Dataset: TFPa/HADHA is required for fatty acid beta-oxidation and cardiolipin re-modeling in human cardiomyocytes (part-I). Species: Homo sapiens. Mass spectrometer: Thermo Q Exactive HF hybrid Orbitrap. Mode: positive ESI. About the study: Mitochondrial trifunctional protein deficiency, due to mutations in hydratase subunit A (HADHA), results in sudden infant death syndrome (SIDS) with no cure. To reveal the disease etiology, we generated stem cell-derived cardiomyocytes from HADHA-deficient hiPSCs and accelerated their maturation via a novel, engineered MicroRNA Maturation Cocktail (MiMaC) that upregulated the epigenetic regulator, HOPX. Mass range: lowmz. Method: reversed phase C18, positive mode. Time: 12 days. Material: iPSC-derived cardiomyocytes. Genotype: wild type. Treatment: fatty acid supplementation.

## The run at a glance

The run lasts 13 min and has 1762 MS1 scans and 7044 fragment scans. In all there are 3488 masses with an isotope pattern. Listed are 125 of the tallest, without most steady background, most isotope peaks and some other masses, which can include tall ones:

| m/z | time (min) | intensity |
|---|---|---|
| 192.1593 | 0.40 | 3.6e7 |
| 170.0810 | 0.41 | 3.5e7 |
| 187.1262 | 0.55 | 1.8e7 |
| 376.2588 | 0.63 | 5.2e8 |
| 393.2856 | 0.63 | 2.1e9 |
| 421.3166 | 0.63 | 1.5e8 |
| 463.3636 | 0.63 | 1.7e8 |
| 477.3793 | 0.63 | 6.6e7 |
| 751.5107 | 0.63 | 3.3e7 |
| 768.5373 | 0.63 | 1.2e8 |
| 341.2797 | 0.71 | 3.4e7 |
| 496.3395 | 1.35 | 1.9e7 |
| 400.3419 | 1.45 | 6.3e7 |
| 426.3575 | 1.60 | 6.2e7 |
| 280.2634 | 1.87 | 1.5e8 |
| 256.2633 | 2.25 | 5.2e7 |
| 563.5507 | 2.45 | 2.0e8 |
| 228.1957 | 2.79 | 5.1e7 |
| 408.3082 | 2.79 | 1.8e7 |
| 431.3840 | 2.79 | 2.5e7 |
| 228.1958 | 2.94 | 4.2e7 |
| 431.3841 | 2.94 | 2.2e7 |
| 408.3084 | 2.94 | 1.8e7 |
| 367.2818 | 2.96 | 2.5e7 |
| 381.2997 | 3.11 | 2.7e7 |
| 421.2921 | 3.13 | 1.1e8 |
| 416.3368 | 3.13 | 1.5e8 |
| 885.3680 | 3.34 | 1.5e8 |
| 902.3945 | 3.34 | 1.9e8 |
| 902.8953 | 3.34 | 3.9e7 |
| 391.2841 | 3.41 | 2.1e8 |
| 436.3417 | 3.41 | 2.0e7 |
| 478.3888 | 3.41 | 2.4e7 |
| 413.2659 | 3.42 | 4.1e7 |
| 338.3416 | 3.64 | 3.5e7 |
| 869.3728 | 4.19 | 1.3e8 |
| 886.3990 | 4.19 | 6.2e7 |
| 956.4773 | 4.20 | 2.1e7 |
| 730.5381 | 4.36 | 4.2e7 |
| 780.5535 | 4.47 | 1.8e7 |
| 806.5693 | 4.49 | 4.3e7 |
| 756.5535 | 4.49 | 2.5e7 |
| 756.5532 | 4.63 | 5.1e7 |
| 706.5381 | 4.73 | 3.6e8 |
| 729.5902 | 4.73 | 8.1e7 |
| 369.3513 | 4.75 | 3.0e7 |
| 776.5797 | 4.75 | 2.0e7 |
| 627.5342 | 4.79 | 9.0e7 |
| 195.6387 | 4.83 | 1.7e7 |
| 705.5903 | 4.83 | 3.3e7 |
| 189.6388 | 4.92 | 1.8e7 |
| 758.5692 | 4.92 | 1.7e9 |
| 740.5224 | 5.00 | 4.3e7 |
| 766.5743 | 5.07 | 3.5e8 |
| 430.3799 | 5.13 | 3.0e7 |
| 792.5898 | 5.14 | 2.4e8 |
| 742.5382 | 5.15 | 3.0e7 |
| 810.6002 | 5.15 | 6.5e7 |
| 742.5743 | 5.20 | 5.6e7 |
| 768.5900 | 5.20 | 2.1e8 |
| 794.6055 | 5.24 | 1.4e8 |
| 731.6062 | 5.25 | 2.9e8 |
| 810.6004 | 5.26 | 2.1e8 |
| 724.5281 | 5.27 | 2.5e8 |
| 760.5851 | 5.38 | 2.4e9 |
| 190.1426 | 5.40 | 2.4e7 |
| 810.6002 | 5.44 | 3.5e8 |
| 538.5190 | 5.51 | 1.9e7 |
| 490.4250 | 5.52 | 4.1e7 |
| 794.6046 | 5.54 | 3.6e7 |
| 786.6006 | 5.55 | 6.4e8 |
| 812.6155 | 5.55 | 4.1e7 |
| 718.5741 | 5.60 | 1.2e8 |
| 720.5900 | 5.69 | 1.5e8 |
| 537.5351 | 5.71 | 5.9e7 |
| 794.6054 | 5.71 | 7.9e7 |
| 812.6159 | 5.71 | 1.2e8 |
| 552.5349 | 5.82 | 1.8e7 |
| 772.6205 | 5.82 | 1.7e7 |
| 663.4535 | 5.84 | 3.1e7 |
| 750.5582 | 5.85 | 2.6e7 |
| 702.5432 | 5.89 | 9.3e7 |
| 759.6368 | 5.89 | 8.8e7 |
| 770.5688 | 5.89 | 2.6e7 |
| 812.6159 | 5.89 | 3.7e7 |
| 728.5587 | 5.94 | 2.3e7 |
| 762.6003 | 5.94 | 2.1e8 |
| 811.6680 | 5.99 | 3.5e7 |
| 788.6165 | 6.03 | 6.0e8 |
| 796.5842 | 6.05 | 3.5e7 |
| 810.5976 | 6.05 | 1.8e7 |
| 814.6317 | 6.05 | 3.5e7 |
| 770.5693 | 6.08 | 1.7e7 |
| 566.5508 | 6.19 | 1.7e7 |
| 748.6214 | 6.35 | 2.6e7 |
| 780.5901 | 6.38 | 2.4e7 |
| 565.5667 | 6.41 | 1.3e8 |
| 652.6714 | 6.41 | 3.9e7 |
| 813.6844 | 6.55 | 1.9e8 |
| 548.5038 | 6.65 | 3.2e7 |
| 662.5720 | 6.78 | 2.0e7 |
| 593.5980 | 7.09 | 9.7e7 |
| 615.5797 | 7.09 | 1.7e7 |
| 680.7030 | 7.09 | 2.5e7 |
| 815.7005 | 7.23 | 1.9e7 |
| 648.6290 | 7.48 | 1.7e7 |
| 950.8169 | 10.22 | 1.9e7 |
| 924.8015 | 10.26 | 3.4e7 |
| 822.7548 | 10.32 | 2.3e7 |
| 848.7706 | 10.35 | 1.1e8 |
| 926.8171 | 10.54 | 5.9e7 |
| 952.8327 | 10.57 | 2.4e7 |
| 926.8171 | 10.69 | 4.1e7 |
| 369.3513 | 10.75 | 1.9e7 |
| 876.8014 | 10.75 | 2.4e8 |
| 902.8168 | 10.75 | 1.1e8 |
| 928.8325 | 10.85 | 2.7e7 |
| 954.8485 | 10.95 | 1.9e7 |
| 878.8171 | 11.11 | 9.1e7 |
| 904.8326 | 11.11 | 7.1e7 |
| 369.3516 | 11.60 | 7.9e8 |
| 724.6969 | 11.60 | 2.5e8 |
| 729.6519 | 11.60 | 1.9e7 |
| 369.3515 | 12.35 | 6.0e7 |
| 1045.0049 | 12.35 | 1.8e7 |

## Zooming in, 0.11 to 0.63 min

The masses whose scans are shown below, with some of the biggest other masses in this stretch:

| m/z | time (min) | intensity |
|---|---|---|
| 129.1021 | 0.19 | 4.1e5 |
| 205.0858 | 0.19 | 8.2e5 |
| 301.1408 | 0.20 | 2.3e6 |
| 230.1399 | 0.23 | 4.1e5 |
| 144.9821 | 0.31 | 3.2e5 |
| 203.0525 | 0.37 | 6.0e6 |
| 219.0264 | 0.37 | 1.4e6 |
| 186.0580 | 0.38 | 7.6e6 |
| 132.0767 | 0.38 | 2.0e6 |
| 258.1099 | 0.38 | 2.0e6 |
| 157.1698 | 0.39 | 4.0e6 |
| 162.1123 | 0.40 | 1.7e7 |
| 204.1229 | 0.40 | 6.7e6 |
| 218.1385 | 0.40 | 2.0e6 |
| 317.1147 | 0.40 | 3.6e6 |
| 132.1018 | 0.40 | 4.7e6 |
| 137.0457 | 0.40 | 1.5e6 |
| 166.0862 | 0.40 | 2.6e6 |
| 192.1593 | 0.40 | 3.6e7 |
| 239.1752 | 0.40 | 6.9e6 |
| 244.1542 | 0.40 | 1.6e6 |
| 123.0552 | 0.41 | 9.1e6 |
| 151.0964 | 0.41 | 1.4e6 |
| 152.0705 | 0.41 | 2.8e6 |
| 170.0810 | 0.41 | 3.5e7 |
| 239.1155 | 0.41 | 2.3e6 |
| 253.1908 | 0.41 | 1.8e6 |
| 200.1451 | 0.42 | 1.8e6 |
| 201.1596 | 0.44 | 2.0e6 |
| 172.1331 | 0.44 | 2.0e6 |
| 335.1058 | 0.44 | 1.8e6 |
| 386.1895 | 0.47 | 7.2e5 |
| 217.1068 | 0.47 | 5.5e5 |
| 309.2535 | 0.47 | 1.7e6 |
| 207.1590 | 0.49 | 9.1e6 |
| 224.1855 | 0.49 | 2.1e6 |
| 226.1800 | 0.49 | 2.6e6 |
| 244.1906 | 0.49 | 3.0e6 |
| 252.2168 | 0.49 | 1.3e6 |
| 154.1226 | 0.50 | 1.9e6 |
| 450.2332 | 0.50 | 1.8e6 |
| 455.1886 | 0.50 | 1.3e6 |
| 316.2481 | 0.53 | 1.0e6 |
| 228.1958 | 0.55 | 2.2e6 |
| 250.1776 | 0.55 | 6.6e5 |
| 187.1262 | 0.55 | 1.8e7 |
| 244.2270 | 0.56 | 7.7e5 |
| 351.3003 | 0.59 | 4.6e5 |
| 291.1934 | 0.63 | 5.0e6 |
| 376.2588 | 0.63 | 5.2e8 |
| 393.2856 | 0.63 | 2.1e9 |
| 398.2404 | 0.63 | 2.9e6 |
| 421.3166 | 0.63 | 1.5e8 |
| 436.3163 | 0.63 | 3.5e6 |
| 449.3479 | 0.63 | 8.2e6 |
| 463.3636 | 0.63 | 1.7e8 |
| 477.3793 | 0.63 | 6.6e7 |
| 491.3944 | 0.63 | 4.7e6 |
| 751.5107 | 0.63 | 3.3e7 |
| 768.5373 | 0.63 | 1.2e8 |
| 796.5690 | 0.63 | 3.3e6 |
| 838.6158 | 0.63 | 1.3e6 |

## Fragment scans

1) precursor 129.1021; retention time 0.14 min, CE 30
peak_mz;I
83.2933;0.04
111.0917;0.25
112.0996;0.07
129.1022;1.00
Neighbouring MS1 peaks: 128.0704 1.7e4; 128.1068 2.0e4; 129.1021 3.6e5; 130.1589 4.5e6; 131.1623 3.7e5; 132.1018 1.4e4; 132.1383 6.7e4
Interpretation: Likely formula C6H12N2O ([M+H]+, ion C6H13N2O+).
Annotated peaks: m/z 111.0917 C6H11N2+; m/z 129.1022 C6H13N2O+ precursor

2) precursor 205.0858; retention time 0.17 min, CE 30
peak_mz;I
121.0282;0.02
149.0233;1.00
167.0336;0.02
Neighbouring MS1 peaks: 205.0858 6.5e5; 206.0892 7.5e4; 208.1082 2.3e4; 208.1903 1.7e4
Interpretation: Ion formula C12H13O3+; adduct and structure open.
Annotated peaks: m/z 149.0233 C8H5O3+

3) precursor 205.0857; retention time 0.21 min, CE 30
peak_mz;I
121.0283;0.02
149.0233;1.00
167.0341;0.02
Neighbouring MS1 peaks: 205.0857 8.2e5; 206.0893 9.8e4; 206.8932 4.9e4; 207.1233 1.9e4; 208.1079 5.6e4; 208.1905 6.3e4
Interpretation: Ion formula C12H13O3+; adduct and structure open.
Annotated peaks: m/z 149.0233 C8H5O3+

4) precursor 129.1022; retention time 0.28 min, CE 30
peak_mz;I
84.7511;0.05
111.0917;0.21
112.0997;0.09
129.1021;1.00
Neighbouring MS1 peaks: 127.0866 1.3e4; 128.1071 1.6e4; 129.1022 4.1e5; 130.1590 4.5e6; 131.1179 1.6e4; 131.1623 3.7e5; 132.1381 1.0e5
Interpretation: Likely formula C6H12N2O ([M+H]+, ion C6H13N2O+).
Annotated peaks: m/z 111.0917 C6H11N2+; m/z 129.1021 C6H13N2O+ precursor

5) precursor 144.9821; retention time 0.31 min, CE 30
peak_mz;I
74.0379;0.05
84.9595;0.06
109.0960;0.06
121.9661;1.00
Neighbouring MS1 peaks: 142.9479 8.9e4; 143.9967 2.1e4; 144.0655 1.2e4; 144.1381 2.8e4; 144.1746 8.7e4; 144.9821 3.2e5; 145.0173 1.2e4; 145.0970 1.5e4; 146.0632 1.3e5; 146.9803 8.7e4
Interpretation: Likely inorganic or metal-containing ion.

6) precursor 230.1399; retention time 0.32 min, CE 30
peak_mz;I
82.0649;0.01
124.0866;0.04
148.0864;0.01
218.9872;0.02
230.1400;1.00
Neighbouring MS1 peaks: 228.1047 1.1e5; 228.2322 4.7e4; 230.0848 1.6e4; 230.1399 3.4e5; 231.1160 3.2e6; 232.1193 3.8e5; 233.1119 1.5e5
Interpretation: Ion formula C12H16N5+; adduct and structure open. Class: Diazines. A better scan would help confirm this.
Annotated peaks: m/z 82.0649 C5H8N+; m/z 124.0866 C6H10N3+; m/z 148.0864 C8H10N3+; m/z 230.1400 C12H16N5+ precursor

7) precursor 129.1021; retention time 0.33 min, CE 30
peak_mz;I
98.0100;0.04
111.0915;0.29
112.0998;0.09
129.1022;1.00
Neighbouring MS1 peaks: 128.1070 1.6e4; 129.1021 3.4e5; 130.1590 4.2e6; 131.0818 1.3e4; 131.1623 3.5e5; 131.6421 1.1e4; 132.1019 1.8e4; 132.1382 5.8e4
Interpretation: Likely formula C6H12N2O ([M+H]+, ion C6H13N2O+).
Annotated peaks: m/z 111.0915 C6H11N2+; m/z 129.1022 C6H13N2O+ precursor

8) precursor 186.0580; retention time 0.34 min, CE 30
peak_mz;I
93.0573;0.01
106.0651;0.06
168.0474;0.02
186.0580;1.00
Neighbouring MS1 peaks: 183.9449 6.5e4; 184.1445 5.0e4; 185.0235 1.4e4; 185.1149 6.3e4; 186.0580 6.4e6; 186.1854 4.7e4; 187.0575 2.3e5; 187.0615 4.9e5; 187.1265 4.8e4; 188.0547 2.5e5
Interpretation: Best ion formula, uncertain: C8H12NO2S+. This spectrum alone may not be enough to confirm it.
Annotated peaks: m/z 93.0573 C6H7N+•; m/z 106.0651 C7H8N+; m/z 168.0474 C8H10NOS+; m/z 186.0580 C8H12NO2S+ precursor

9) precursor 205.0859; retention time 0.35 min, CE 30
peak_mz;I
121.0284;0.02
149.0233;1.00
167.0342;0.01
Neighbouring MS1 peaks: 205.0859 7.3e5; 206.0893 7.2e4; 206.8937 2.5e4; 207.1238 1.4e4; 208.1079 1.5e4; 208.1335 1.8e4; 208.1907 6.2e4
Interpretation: Ion formula C12H13O3+; adduct and structure open.
Annotated peaks: m/z 149.0233 C8H5O3+

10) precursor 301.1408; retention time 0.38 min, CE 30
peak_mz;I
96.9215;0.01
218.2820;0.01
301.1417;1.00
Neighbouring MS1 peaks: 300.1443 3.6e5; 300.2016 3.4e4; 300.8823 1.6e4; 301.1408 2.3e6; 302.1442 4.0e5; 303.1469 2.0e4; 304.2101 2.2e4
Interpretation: Ion formula C16H22NaO4+; adduct and structure open. Another ion of the same compound would help confirm this.

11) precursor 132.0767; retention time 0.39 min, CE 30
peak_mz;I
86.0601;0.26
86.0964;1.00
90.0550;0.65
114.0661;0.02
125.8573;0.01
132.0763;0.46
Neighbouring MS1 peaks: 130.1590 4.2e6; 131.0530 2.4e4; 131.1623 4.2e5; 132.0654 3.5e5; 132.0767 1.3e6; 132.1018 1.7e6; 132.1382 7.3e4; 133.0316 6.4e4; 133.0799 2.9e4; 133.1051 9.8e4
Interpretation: Ion formula C4H10N3O2+; adduct and structure open. The spectrum may be mixed.

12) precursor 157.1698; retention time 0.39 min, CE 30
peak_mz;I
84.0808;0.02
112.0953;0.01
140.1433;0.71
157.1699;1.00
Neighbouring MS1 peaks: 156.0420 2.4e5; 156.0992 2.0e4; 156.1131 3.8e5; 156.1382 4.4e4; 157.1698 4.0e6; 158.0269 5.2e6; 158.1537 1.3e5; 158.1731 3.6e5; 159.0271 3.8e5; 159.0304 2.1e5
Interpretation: Likely formula C9H20N2 ([M+H]+, ion C9H21N2+).
Annotated peaks: m/z 140.1433 C9H18N+; m/z 157.1699 C9H21N2+ precursor

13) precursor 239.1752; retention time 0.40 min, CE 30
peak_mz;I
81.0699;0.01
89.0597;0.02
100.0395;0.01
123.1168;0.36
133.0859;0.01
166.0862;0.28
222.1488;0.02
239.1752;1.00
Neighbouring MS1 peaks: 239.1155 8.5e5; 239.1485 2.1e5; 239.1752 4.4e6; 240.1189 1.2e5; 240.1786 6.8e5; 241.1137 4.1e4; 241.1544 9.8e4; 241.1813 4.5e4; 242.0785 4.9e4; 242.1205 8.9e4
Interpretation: Tentatively 1-(2,2,6,6-tetramethylpiperidin-4-yl)pyrrolidine-2,5-dione, CC1(C)CC(N2C(=O)CCC2=O)CC(C)(C)N1 (C13H22N2O2, [M+H]+).
Annotated peaks: m/z 123.1168 C9H15+; m/z 166.0862 C9H12NO2+; m/z 222.1488 C13H20NO2+; m/z 239.1752 C13H23N2O2+ precursor
Structure candidates for C13H22N2O2 [M+H]+, most likely first: 1-(2,2,6,6-tetramethylpiperidin-4-yl)pyrrolidine-2,5-dione, CC1(C)CC(N2C(=O)CCC2=O)CC(C)(C)N1 54%; other 46%

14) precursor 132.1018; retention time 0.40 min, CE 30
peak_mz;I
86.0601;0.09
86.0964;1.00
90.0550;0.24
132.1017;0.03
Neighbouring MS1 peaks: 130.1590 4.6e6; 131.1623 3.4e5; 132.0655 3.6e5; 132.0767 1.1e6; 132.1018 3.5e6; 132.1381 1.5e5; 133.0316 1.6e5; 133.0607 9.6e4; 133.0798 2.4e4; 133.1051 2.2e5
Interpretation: [M+H]+ of C6H13NO2; a weak lead is Leucine, CC(C)CC(N)C(=O)O or something close to it. Class: Carboxylic acids and derivatives.
Annotated peaks: m/z 86.0601 C4H8NO+; m/z 86.0964 C5H12N+; m/z 90.0550 C3H8NO2+; m/z 132.1017 C6H14NO2+ precursor

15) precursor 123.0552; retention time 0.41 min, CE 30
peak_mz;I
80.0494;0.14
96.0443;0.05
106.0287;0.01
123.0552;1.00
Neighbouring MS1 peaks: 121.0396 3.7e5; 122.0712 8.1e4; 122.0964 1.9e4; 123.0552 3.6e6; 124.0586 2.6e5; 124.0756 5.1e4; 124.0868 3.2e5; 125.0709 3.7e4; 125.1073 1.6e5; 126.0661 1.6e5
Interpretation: Likely Nicotinamide, NC(=O)c1cccnc1 (C6H6N2O, [M+H]+). Class: Pyridines and derivatives.
Annotated peaks: m/z 80.0494 C5H6N+; m/z 96.0443 C5H6NO+; m/z 106.0287 C6H4NO+; m/z 123.0552 C6H7N2O+ precursor
Structure candidates for C6H6N2O [M+H]+, most likely first: Nicotinamide, NC(=O)c1cccnc1 88%; other 12%

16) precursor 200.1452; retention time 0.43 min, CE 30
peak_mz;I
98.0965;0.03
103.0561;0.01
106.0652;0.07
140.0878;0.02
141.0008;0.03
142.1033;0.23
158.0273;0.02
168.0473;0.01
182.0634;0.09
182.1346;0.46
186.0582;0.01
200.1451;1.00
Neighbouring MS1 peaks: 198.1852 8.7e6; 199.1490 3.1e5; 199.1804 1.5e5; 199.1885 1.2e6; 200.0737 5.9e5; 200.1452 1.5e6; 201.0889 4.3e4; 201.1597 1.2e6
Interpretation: Precursor loses H2O to 182.1346. Low-mass fragments fit 106.0652 C7H8N+, 98.0965 C6H12N+. No formula scored well. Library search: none.

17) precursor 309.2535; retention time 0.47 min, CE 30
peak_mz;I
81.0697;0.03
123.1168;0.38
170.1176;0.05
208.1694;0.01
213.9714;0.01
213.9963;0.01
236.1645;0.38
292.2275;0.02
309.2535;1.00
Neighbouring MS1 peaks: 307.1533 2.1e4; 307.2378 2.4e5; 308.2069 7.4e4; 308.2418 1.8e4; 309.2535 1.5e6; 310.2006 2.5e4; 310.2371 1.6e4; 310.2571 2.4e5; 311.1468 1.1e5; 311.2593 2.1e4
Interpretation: Likely formula C18H32N2O2 ([M+H]+, ion C18H33N2O2+).
Annotated peaks: m/z 81.0697 C6H9+; m/z 123.1168 C9H15+; m/z 170.1176 C9H16NO2+; m/z 236.1645 C14H22NO2+; m/z 292.2275 C18H30NO2+; m/z 309.2535 C18H33N2O2+ precursor

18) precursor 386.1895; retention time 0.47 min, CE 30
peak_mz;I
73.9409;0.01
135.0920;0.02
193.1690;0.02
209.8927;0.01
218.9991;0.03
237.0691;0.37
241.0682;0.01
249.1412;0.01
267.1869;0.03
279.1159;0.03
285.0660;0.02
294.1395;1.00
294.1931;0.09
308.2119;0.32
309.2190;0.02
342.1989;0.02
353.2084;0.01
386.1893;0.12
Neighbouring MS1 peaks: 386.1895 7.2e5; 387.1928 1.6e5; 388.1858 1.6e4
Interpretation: Ion C21H28N3O2S+; neutral C21H27N3O2S, RDBE 10; structure open.
Annotated peaks: m/z 237.0691 C11H13N2O2S+; m/z 294.1395 C15H22N2O2S+•; m/z 308.2119 C20H26N3+; m/z 386.1893 C21H28N3O2S+ precursor

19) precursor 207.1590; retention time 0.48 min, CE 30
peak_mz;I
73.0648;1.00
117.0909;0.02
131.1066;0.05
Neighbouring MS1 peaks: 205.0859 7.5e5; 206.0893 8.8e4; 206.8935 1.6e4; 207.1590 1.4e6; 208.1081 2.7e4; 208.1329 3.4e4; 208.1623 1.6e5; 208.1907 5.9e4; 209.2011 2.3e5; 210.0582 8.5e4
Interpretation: Likely formula C10H22O4 ([M+H]+, ion C10H23O4+). Class: Organooxygen compounds.
Annotated peaks: m/z 73.0648 C4H9O+; m/z 131.1066 C7H15O2+
Structure candidates for C10H22O4 [M+H]+, most likely first: COCC(C)OCC(C)OCC(C)O 44%; 2-[2-(2-methoxypropoxy)propoxy]propan-1-ol, COC(C)COC(C)COC(C)CO 4%; other 52%

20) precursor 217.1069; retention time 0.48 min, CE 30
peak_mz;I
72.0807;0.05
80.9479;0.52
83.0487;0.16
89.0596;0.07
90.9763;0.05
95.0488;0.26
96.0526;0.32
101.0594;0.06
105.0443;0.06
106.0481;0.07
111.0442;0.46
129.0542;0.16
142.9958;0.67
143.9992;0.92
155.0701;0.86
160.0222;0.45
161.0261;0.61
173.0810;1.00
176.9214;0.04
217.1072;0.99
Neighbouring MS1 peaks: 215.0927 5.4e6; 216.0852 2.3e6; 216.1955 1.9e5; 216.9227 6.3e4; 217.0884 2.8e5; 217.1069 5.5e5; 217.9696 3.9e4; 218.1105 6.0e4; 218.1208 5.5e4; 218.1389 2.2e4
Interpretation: Best ion formula, uncertain: C10H17O5+.

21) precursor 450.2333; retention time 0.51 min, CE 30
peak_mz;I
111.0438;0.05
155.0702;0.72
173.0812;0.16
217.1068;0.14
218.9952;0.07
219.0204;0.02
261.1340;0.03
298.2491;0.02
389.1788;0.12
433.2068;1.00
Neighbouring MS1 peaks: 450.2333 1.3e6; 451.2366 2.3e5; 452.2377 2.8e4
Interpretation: Likely 1,4,7,14,17,20-hexaoxacyclohexacosane-8,13,21,26-tetrone, O=C1CCCCC(=O)OCCOCCOC(=O)CCCCC(=O)OCCOCCO1 (C20H32O10, [M+NH4]+). Class: Carboxylic acids and derivatives.
Annotated peaks: m/z 111.0438 C6H7O2+; m/z 155.0702 C8H11O3+; m/z 173.0812 C8H13O4+; m/z 217.1068 C10H17O5+; m/z 433.2068 C20H33O10+
Structure candidates for C20H32O10 [M+NH4]+, most likely first: 1,4,7,14,17,20-hexaoxacyclohexacosane-8,13,21,26-tetrone, O=C1CCCCC(=O)OCCOCCOC(=O)CCCCC(=O)OCCOCCO1 73%; other 27%

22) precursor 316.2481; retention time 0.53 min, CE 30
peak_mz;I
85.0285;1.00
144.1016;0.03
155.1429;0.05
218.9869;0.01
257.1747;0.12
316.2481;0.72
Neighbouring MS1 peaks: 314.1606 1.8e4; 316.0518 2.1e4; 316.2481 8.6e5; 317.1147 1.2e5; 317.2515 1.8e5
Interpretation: acylcarnitine; CAR 10:0; C17H33NO4; [M+H]+.
Annotated peaks: m/z 85.0285 C4H5O2+; m/z 155.1429 C10H19O+; m/z 257.1747 C14H25O4+; m/z 316.2481 C17H34NO4+ precursor

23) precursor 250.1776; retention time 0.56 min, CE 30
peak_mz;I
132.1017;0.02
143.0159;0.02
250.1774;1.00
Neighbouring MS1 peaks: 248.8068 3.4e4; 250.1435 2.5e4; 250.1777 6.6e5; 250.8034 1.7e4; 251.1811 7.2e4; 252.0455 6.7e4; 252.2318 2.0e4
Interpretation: Likely formula C13H25NO2 ([M+Na]+, ion C13H25NNaO2+). Another ion of the same compound would help confirm this.
Annotated peaks: m/z 132.1017 C6H14NO2+; m/z 250.1774 C13H25NNaO2+ precursor

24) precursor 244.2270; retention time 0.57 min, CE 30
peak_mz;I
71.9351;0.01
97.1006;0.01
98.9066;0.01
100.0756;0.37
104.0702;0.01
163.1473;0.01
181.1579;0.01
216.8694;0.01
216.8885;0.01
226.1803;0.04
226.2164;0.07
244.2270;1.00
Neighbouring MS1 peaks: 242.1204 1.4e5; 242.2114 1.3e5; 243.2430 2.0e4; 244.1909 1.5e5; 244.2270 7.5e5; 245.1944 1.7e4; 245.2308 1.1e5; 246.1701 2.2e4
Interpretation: Likely formula C14H29NO2 ([M+H]+, ion C14H30NO2+).
Annotated peaks: m/z 100.0756 C5H10NO+; m/z 226.2164 C14H28NO+; m/z 244.2270 C14H30NO2+ precursor

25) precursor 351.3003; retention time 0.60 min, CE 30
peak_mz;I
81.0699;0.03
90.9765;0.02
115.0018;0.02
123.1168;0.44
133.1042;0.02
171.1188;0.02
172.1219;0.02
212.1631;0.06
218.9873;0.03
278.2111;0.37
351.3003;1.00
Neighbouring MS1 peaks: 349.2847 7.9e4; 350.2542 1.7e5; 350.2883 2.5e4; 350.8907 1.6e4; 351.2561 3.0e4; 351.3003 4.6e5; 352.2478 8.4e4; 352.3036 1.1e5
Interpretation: Likely formula C21H38N2O2 ([M+H]+, ion C21H39N2O2+).
Annotated peaks: m/z 81.0699 C6H9+; m/z 123.1168 C9H15+; m/z 278.2111 C17H28NO2+; m/z 351.3003 C21H39N2O2+ precursor
Structure candidates for C21H38N2O2 [M+H]+, most likely first: CCCCCCCCC1CC(=O)N(C2CC(C)(C)NC(C)(C)C2)C1=O 23%; CCC1C(=O)N(C2CC(C)(C)NC(C)(C)C2)C(=O)C1C(C)(CC)CC 5%; CCC(C)(C)CC1C(=O)N(C2CC(C)(C)NC(C)(C)C2)C(=O)C1(C)C 4%; other 68%

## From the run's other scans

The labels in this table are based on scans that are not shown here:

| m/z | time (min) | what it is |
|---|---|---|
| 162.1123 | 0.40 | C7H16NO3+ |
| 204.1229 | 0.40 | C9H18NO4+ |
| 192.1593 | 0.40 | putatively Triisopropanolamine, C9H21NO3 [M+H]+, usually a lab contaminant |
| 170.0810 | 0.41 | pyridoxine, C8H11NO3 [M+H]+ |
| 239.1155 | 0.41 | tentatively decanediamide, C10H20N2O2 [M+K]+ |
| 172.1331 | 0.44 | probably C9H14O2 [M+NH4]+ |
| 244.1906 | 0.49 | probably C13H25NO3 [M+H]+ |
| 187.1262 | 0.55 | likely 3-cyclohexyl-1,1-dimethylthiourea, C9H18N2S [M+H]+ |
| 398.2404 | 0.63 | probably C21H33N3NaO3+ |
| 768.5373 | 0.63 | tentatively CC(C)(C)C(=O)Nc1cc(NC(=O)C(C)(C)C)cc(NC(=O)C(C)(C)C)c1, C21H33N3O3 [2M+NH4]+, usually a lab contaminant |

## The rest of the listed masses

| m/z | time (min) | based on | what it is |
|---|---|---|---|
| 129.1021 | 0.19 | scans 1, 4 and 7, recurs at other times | probably C6H12N2O [M+H]+ (perhaps background, or a peak's tail) |
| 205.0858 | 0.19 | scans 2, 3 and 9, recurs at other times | C12H13O3+ (perhaps background, or a peak's tail) |
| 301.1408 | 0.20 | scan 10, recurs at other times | probably C16H22NaO4+ (perhaps background, or a peak's tail) |
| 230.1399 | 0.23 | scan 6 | probably C12H16N5+ |
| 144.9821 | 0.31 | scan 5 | probably an inorganic or metal-containing ion |
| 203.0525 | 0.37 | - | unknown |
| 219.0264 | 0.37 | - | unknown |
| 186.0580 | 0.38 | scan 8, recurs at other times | tentatively C8H12NO2S+ (perhaps background, or a peak's tail) |
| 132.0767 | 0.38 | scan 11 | probably C4H10N3O2+ (the spectrum may be mixed) |
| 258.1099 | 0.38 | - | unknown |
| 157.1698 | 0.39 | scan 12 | probably C9H20N2 [M+H]+ |
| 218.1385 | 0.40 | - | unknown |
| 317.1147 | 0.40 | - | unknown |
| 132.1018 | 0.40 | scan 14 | tentatively Leucine or an isomer, C6H13NO2 [M+H]+ |
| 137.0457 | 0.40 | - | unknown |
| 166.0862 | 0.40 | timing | probably an in-source fragment of the molecule that gives 239.1752 (C13H22N2O2), usually a lab contaminant |
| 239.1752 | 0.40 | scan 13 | tentatively 1-(2,2,6,6-tetramethylpiperidin-4-yl)pyrrolidine-2,5-dione, C13H22N2O2 [M+H]+, usually a lab contaminant |
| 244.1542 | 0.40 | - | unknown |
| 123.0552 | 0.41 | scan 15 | likely Nicotinamide, C6H6N2O [M+H]+ |
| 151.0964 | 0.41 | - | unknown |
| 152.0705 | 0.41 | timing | probably [M+H-H2O]+ of the molecule that gives 170.0810 (pyridoxine) |
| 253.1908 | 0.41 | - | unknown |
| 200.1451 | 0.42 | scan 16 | unknown |
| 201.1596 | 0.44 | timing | probably [M+H]+ of the molecule that gives 239.1155 (tentatively decanediamide) |
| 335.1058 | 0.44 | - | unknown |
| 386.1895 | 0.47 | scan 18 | C21H28N3O2S+ |
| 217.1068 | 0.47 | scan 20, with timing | C10H17O5+, probably an in-source fragment of the molecule that gives 450.2332 (C20H32O10), usually a lab contaminant |
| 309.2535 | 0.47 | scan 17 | probably C18H32N2O2 [M+H]+ |
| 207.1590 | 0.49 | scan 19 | probably C10H22O4 [M+H]+ |
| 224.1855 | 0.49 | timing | probably [M+NH4]+ of the molecule that gives 207.1590 (C10H22O4) |
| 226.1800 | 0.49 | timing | probably [M+H-H2O]+ of the molecule that gives 244.1906 (C13H25NO3) |
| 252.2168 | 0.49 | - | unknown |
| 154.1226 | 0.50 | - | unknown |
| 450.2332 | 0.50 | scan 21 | likely 1,4,7,14,17,20-hexaoxacyclohexacosane-8,13,21,26-tetrone, C20H32O10 [M+NH4]+, usually a lab contaminant |
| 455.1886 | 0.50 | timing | probably [M+Na]+ of the molecule that gives 450.2332 (C20H32O10), usually a lab contaminant |
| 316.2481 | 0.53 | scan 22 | CAR 10:0, C17H33NO4 [M+H]+ |
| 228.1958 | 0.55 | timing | probably [M+H]+ of the molecule that gives 250.1776 (C13H25NO2) |
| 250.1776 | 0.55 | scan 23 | probably C13H25NO2 [M+Na]+ |
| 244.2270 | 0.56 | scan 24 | probably C14H29NO2 [M+H]+ |
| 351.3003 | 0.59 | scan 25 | probably C21H38N2O2 [M+H]+ |
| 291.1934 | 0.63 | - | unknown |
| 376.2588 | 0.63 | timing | probably [M+H]+ of the molecule that gives 768.5373 (C21H33N3O3), usually a lab contaminant |
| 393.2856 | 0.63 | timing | probably [M+NH4]+ of the molecule that gives 768.5373 (C21H33N3O3), usually a lab contaminant |
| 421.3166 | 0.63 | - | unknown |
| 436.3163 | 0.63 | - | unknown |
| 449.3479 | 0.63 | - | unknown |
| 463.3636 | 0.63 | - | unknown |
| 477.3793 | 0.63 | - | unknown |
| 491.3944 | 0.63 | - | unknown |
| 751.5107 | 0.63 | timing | probably [2M+H]+ of the molecule that gives 768.5373 (C21H33N3O3), usually a lab contaminant |
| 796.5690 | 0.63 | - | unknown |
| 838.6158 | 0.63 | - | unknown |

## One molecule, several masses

- At 0.40 min, 2 masses probably come from one molecule, tentatively 1-(2,2,6,6-tetramethylpiperidin-4-yl)pyrrolidine-2,5-dione (C13H22N2O2), usually a lab contaminant: 239.1752 [M+H]+ and 166.0862 fragment.
- At 0.41 min, 2 masses probably come from one molecule, pyridoxine (C8H11NO3): 170.0810 [M+H]+ and 152.0705 [M+H-H2O]+.
- At 0.41 min, 2 masses probably come from one molecule, tentatively decanediamide (C10H20N2O2): 239.1155 [M+K]+ and 201.1596 [M+H]+.
- At 0.49 min, 2 masses probably come from one molecule, C10H22O4: 207.1590 [M+H]+ and 224.1855 [M+NH4]+.
- At 0.49 min, 2 masses probably come from one molecule, C13H25NO3: 244.1906 [M+H]+ and 226.1800 [M+H-H2O]+.
- At 0.50 min, 3 masses probably come from one molecule, likely 1,4,7,14,17,20-hexaoxacyclohexacosane-8,13,21,26-tetrone (C20H32O10), usually a lab contaminant: 450.2332 [M+NH4]+, 455.1886 [M+Na]+ and 217.1068 fragment.
- At 0.55 min, 2 masses probably come from one molecule, C13H25NO2: 250.1776 [M+Na]+ and 228.1958 [M+H]+.
- At 0.63 min, 4 masses probably come from one molecule, tentatively CC(C)(C)C(=O)Nc1cc(NC(=O)C(C)(C)C)cc(NC(=O)C(C)(C)C)c1 (C21H33N3O3), usually a lab contaminant: 768.5373 [2M+NH4]+, 376.2588 [M+H]+, 393.2856 [M+NH4]+ and 751.5107 [2M+H]+.